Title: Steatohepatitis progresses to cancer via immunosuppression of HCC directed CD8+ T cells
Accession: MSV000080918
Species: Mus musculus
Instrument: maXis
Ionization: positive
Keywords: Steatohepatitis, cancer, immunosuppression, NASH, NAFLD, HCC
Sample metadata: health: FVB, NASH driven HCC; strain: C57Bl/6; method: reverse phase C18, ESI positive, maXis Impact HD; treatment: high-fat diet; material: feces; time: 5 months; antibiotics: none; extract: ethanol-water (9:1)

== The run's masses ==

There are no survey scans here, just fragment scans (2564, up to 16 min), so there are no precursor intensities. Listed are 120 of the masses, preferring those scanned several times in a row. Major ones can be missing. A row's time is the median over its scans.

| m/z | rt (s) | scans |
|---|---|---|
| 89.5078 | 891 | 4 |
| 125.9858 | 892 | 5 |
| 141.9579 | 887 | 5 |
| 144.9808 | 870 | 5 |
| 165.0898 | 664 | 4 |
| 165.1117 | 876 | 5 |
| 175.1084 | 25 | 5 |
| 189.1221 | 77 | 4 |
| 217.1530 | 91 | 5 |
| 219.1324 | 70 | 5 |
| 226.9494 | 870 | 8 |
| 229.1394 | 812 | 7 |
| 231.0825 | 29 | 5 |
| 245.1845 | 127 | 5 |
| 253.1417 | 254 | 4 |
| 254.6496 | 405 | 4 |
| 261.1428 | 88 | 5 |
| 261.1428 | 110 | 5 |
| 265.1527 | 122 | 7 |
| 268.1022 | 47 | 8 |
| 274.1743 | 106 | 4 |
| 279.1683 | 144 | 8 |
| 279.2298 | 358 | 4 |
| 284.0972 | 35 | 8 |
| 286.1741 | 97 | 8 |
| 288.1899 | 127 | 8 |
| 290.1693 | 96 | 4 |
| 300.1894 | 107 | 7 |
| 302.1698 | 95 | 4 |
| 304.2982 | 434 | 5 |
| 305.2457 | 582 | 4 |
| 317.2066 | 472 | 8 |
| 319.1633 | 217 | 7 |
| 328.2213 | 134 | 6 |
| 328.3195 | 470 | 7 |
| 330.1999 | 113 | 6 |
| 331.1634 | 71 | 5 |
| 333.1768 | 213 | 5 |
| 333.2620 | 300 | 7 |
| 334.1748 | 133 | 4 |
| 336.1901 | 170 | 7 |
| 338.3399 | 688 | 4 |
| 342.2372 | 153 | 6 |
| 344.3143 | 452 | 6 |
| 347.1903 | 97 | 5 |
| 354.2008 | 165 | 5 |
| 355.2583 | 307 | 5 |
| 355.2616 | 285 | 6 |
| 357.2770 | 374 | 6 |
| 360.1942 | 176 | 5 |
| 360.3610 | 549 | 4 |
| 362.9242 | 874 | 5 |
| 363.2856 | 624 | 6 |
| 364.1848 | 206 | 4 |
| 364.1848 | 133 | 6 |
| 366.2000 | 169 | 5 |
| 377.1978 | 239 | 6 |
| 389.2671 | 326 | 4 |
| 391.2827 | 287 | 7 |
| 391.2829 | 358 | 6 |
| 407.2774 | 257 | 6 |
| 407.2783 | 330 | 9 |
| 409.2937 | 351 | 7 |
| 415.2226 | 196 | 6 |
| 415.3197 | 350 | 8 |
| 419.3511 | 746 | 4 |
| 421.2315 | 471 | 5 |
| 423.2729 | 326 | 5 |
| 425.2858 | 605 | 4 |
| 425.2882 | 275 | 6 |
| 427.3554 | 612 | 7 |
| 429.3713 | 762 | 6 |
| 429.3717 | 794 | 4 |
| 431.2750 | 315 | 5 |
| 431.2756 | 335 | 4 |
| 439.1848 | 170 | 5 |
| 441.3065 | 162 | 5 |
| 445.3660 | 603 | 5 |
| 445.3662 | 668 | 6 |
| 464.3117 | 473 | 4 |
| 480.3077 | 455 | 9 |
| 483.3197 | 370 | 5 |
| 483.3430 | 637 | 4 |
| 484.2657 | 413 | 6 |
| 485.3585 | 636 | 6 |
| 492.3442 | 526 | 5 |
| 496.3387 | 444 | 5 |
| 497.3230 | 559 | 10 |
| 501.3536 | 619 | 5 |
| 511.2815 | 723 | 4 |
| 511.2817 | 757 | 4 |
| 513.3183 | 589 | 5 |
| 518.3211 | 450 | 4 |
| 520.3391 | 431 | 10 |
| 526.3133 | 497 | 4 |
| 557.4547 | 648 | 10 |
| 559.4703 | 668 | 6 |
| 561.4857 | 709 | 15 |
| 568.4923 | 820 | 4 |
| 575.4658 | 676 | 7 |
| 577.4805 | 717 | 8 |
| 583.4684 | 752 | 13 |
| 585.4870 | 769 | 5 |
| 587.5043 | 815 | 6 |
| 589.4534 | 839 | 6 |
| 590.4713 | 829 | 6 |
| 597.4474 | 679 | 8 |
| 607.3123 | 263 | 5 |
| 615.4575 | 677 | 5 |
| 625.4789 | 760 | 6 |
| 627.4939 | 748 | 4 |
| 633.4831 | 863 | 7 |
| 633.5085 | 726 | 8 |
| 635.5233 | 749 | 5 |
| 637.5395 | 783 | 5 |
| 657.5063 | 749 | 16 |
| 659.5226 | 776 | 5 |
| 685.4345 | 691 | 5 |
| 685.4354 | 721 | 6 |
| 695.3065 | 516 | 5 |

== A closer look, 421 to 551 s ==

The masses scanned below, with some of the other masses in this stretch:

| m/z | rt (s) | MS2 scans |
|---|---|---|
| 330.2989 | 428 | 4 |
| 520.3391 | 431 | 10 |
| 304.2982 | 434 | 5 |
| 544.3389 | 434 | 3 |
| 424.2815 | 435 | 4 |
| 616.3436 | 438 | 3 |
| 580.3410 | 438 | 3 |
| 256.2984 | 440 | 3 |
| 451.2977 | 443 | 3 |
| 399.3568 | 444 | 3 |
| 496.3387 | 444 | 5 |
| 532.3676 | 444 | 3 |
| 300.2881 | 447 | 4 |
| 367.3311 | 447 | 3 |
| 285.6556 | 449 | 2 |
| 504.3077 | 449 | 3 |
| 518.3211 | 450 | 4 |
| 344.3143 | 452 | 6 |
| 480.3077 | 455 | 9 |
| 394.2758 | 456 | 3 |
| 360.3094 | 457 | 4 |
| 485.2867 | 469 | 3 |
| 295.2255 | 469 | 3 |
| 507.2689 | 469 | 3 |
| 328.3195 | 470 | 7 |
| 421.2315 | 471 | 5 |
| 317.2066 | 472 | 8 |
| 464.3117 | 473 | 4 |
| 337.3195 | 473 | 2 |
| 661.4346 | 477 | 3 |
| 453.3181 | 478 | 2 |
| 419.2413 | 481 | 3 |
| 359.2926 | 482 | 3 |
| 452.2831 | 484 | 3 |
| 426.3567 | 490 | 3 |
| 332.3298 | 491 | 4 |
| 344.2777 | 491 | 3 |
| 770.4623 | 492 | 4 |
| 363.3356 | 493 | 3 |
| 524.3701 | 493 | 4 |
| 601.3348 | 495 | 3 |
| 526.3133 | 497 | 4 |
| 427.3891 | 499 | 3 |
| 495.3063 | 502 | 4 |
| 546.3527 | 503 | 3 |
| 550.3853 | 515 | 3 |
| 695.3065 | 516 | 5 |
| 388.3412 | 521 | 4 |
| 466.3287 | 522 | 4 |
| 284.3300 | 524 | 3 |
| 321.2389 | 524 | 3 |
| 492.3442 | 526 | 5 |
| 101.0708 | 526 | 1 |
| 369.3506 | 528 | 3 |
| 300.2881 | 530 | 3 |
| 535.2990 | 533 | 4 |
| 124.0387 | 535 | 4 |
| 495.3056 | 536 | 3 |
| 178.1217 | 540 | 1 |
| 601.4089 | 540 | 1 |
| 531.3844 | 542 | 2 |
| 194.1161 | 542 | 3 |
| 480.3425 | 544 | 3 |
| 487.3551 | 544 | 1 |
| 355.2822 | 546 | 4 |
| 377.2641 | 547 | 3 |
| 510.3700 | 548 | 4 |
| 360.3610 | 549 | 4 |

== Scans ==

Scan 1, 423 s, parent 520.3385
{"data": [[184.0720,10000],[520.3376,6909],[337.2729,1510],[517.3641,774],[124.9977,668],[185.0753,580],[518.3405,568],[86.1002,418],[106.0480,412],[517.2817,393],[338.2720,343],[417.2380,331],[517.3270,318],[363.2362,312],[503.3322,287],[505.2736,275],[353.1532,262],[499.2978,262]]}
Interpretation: Probably LPC 18:2, C26H50NO7P, as [M+H]+.
Annotated peaks: m/z 106.0480 C3H8NO3+ | m/z 124.9977 C2H6O4P+ | m/z 184.0720 C5H15NO4P+ | m/z 337.2729 C21H37O3+ | m/z 520.3376 precursor

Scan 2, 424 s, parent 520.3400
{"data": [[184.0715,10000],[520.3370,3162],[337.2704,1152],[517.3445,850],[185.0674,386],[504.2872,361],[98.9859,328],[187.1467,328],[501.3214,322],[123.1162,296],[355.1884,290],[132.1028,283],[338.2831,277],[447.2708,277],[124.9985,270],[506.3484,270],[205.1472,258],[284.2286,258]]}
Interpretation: A weak lead: LPC 18:2, C26H50NO7P, [M+H]+.
Annotated peaks: m/z 184.0715 C5H15NO4P+ | m/z 337.2704 C21H37O3+ | m/z 520.3370 precursor

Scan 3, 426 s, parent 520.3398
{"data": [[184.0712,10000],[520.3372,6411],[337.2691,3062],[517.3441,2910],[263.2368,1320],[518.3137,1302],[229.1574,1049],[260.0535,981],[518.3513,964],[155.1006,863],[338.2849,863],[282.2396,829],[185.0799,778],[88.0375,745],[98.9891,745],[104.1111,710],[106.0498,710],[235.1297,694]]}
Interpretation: Ion formula probably C26H51NO7P+. Class: Glycerophospholipids.
Annotated peaks: m/z 88.0375 C3H6NO2+ | m/z 106.0498 C3H8NO3+ | m/z 184.0712 C5H15NO4P+ | m/z 185.0799 C9H13O4+ | m/z 229.1574 C16H21O+ | m/z 235.1297 C14H19O3+ | m/z 263.2368 C18H31O+ | m/z 282.2396 C17H32NO2+ | m/z 337.2691 C21H37O3+ | m/z 338.2849 C24H36N+ | m/z 520.3372 precursor

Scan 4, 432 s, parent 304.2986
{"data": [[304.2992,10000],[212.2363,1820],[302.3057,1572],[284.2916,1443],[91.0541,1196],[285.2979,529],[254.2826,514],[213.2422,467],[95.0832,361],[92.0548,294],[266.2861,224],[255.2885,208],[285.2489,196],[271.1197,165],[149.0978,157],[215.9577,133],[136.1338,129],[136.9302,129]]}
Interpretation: [M]+ of C21H38N: Benzododecinium, CCCCCCCCCCCC[N+](C)(C)Cc1ccccc1, or an isomer much like it.

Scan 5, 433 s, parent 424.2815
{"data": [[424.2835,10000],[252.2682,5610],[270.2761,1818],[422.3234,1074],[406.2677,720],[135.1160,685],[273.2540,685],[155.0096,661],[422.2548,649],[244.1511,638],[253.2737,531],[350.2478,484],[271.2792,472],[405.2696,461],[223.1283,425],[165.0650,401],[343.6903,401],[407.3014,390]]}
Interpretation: Ion formula probably C20H43NO6P+.
Annotated peaks: m/z 135.1160 C10H15+ | m/z 155.0096 C3H8O5P+ | m/z 252.2682 C17H34N+ | m/z 270.2761 C17H36NO+ | m/z 406.2677 C20H41NO5P+ loss of H2O | m/z 424.2835 precursor

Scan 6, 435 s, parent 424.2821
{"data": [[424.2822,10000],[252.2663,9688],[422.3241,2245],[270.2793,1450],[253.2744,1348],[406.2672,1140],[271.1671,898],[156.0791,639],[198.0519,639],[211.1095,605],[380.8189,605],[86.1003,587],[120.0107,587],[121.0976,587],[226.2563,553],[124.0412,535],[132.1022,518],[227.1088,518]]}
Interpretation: Ion formula probably C20H43NO6P+. This scan alone may not settle the call.
Annotated peaks: m/z 132.1022 C6H14NO2+ | m/z 156.0791 C11H10N+ | m/z 198.0519 C5H13NO5P+ | m/z 252.2663 C17H34N+ | m/z 270.2793 C17H36NO+ | m/z 271.1671 C11H28O5P+ | m/z 406.2672 C20H41NO5P+ loss of H2O | m/z 424.2822 precursor

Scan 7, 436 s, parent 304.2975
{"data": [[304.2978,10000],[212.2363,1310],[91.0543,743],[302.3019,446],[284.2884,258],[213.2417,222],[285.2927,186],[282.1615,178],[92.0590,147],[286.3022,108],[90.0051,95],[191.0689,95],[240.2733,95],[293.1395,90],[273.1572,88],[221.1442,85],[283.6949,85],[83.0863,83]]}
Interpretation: [M]+ of C21H38N: Benzododecinium, CCCCCCCCCCCC[N+](C)(C)Cc1ccccc1, or an isomer much like it. Class: Benzene and substituted derivatives.
Annotated peaks: m/z 83.0863 C6H11+ | m/z 91.0543 C7H7+ | m/z 212.2363 C14H30N+ loss of C7H8 | m/z 304.2978 precursor

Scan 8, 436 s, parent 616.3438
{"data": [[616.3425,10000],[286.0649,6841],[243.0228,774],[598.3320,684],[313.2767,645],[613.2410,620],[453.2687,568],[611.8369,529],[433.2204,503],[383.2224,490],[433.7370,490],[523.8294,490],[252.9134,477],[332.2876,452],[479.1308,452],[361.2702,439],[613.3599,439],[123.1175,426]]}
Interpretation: Ion formula probably C27H55NO12P+. This scan alone may not settle the call.

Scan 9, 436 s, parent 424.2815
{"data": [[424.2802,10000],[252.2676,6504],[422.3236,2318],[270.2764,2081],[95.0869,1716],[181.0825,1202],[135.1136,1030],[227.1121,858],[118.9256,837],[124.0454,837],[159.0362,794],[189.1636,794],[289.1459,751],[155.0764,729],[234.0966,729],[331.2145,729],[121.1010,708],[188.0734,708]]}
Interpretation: Ion formula probably C20H43NO6P+. This scan alone may not settle the call.

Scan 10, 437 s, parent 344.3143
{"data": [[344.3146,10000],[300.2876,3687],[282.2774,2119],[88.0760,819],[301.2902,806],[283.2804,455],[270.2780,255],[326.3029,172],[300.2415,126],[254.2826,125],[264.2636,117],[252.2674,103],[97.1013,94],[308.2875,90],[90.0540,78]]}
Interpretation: C20H42NO3+; most likely C20H41NO3 as [M+H]+. No structure assigned.
Chance of each structure for C20H41NO3 [M+H]+: 0.10 4-(hydroxymethyl)-2-methyl-6-tetradecyl-1,3-oxazinan-5-ol, CCCCCCCCCCCCCCC1OC(C)NC(CO)C1O | 0.90 something else
Annotated peaks: m/z 88.0760 C4H10NO+ | m/z 270.2780 C17H36NO+ loss of C3H6O2 | m/z 282.2774 C18H36NO+ loss of C2H6O2 | m/z 300.2876 C18H38NO2+ loss of C2H4O | m/z 326.3029 C20H40NO2+ loss of H2O | m/z 344.3146 precursor

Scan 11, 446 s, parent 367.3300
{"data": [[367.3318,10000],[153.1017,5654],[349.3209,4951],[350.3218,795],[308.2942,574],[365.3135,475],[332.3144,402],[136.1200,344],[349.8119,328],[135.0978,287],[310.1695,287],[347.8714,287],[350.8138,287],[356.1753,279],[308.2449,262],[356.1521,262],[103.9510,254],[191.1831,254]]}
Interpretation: Ion formula probably C22H43N2O2+.
Annotated peaks: m/z 153.1017 C8H13N2O+ | m/z 308.2942 C20H38NO+ loss of C2H5NO | m/z 349.3209 C22H41N2O+ loss of H2O | m/z 367.3318 precursor

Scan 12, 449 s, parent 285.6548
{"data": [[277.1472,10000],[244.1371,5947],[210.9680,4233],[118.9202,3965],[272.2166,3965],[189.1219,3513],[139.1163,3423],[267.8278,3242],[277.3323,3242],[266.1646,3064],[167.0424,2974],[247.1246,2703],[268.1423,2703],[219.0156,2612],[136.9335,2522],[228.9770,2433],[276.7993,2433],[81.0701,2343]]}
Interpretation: Low-mass fragments fit 81.0701 C6H9+.

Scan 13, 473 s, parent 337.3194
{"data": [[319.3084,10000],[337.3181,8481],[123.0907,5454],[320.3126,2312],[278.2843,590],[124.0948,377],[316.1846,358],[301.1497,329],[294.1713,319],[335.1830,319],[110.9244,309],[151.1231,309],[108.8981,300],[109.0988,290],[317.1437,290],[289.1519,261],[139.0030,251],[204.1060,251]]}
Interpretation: Ion formula probably C21H41N2O+.
Chance of each structure for C21H40N2O [M+H]+: 0.10 18-(4,5-dihydro-1H-imidazol-2-yl)octadec-17-en-2-ol, CC(O)CCCCCCCCCCCCCCC=CC1=NCCN1 | 0.04 18-(4,5-dihydro-1H-imidazol-2-yl)octadec-16-en-2-ol, CC(O)CCCCCCCCCCCCCC=CCC1=NCCN1 | 0.86 something else
Annotated peaks: m/z 123.0907 C7H11N2+ | m/z 278.2843 C19H36N+ loss of C2H5NO | m/z 319.3084 C21H39N2+ loss of H2O | m/z 337.3181 precursor

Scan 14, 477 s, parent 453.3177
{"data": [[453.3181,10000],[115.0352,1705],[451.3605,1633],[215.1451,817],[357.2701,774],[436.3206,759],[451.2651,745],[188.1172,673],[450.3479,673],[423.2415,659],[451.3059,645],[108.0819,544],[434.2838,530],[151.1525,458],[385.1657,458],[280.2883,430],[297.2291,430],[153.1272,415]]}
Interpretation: Unknown.

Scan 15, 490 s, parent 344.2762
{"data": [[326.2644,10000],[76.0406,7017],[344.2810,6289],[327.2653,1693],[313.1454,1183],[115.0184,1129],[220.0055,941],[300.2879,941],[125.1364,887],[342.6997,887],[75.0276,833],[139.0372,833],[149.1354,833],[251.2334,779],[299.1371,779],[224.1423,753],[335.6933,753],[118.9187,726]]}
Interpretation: Ion formula probably C19H38NO4+.

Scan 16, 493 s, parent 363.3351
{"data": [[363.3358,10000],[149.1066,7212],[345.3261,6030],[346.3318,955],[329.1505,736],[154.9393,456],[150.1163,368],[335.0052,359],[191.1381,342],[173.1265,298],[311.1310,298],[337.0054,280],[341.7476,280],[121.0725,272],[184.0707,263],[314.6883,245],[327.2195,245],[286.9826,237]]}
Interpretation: C23H43N2O+; most likely C23H42N2O as [M+H]+. No structure assigned. This scan alone may not settle the call.
Annotated peaks: m/z 149.1066 C9H13N2+ | m/z 345.3261 C23H41N2+ loss of H2O | m/z 363.3358 precursor

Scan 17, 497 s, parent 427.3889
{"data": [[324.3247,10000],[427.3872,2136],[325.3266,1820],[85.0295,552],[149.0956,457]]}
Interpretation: [M+H]+ of C25H50N2O3; probably carboxymethyl-dimethyl-[3-(octadecanoylamino)propyl]azanium, CCCCCCCCCCCCCCCCCC(=O)NCCC[N+](C)(C)CC(=O)[O-] or a near isomer. Class: Carboxylic acids and derivatives.
Annotated peaks: m/z 149.0956 C10H13O+ | m/z 324.3247 C21H42NO+ | m/z 427.3872 precursor

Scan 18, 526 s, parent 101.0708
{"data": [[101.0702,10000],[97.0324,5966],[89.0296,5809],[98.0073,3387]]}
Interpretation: Ion formula probably C4H9N2O+. This scan alone may not settle the call.

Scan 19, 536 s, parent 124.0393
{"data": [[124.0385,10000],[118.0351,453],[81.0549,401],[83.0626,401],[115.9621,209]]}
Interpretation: Ion formula probably C6H6NO2+.

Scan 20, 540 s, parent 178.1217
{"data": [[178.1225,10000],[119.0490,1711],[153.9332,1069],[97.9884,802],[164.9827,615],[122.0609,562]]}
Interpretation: Ion formula probably C11H16NO+.

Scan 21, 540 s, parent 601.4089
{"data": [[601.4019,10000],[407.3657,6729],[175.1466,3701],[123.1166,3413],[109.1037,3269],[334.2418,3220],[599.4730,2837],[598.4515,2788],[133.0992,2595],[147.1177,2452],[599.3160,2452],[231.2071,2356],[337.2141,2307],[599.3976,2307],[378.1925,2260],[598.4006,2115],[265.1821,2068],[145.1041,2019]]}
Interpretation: Ion formula probably C36H57O7+.

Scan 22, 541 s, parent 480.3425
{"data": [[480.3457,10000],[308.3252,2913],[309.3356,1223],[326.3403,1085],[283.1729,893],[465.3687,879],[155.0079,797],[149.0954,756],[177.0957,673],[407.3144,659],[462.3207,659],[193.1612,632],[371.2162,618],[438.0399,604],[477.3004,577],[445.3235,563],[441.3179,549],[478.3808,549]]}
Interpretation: Ion formula probably C24H51NO6P+. This scan alone may not settle the call.

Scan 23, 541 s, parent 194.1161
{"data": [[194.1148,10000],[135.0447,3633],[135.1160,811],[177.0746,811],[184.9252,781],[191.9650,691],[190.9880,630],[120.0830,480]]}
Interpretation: Ion formula probably C11H16NO2+.
Annotated peaks: m/z 135.0447 C8H7O2+ loss of C3H9N | m/z 135.1160 C10H15+ loss of CHNO2 | m/z 194.1148 precursor

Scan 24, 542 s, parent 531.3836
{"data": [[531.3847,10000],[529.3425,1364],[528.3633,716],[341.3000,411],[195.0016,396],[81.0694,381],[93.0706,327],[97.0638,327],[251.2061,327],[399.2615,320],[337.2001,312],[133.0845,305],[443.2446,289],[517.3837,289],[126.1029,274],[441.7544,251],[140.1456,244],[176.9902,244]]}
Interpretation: Low-mass fragments fit 93.0706 C7H9+, 81.0694 C6H9+.

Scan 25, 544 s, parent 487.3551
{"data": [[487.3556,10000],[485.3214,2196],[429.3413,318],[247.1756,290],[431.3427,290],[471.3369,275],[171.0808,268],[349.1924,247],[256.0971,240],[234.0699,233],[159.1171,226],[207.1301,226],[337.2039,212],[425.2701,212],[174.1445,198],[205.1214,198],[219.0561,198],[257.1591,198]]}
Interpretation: No confident match or formula.

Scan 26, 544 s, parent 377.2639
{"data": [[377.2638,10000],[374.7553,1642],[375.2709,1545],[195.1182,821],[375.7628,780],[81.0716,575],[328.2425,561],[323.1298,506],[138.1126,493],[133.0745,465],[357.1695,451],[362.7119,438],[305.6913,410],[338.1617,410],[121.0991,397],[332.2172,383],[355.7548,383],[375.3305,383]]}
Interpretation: Ion formula probably C21H38NaO4+. This scan alone may not settle the call.

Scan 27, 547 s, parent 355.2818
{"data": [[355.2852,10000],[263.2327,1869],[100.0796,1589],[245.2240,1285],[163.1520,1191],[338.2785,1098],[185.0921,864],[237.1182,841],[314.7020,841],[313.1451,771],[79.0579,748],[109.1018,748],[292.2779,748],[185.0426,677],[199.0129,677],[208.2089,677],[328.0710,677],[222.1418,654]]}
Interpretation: Ion formula probably C21H39O4+.

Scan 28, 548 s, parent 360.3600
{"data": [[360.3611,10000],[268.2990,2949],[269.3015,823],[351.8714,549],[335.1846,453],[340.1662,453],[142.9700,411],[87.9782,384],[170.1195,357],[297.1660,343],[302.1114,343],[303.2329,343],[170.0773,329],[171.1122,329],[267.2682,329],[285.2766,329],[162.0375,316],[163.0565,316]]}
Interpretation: [M]+ of C25H46N; a weak lead is Cetalkonium, CCCCCCCCCCCCCCCC[N+](C)(C)Cc1ccccc1 or something close to it.

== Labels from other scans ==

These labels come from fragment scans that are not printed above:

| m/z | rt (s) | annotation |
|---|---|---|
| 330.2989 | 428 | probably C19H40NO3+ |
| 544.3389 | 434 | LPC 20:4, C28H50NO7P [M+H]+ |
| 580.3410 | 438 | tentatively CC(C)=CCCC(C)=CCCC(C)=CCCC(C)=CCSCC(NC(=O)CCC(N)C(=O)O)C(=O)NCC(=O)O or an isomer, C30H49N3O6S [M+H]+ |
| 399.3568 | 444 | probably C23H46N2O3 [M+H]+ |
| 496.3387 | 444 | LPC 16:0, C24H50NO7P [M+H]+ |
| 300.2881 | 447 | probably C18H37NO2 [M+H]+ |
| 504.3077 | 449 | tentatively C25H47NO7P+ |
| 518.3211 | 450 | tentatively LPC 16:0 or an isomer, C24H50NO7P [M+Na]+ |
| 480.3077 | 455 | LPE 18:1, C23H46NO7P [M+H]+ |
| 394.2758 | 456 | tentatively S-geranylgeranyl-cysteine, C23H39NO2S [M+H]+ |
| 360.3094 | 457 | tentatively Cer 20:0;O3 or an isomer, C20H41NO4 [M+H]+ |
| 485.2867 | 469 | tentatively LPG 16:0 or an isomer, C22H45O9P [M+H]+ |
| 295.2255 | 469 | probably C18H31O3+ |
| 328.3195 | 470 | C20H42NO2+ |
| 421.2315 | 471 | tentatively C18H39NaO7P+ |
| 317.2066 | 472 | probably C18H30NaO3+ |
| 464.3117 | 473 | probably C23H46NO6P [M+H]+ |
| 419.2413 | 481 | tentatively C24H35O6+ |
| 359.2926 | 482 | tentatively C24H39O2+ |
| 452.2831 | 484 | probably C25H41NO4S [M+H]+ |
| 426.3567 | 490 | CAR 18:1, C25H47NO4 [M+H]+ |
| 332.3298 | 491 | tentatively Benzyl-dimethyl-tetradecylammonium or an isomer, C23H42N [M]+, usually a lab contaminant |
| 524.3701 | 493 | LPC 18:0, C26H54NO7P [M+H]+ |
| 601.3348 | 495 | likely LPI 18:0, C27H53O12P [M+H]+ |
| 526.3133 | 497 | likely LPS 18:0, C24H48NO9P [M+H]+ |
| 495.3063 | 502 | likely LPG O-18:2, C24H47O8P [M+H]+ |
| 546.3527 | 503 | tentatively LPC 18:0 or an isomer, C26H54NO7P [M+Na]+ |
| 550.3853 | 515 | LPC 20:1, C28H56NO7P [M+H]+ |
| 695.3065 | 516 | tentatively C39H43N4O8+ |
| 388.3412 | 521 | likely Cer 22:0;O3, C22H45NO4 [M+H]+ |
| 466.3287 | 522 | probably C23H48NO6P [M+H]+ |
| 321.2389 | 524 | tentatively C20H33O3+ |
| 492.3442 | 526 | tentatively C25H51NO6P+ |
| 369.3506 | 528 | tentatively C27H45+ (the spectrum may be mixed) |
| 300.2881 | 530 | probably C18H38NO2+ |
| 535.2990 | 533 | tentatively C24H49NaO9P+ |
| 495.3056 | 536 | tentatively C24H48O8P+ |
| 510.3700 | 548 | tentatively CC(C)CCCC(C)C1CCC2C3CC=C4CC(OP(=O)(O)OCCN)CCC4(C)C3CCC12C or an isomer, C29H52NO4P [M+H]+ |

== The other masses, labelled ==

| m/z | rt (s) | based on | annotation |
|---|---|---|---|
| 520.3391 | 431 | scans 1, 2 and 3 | likely LPC 18:2, C26H50NO7P [M+H]+ |
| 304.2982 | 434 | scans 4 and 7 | likely Benzododecinium or an isomer, C21H38N [M]+, usually a lab contaminant |
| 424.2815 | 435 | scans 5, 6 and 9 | tentatively C20H43NO6P+ |
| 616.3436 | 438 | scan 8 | tentatively C27H55NO12P+ |
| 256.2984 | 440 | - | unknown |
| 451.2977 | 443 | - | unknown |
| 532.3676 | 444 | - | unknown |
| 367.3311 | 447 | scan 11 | tentatively C22H43N2O2+ |
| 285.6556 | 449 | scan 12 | unknown |
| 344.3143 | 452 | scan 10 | probably C20H41NO3 [M+H]+ |
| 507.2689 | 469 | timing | probably [M+Na]+ of the molecule that gives 485.2867 (tentatively LPG 16:0 or an isomer) |
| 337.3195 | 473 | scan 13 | tentatively C21H41N2O+ |
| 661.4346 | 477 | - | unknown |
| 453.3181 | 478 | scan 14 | unknown |
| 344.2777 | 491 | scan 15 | tentatively C19H38NO4+ |
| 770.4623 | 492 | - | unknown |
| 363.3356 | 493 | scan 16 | probably C23H42N2O [M+H]+ |
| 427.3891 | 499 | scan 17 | likely carboxymethyl-dimethyl-[3-(octadecanoylamino)propyl]azanium or an isomer, C25H50N2O3 [M+H]+, usually a lab contaminant |
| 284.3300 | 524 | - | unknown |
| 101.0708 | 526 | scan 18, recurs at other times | tentatively C4H9N2O+ (perhaps background, or a peak's tail) |
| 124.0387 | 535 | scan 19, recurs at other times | tentatively C6H6NO2+ (perhaps background, or a peak's tail) |
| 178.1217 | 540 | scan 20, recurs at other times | tentatively C11H16NO+ (perhaps background, or a peak's tail) |
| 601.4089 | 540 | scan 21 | tentatively C36H57O7+ |
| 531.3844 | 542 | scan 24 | unknown |
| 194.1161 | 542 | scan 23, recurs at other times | tentatively C11H16NO2+ (perhaps background, or a peak's tail) |
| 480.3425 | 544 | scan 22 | tentatively C24H51NO6P+ |
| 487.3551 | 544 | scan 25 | unknown |
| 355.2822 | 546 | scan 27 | tentatively C21H39O4+ |
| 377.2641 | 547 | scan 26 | tentatively C21H38NaO4+ |
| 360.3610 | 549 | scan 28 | tentatively Cetalkonium or an isomer, C25H46N [M]+, usually a lab contaminant |

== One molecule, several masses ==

- At 469 s, 2 masses probably come from one molecule, tentatively LPG 16:0 or an isomer (C22H45O9P): 485.2867 [M+H]+ and 507.2689 [M+Na]+.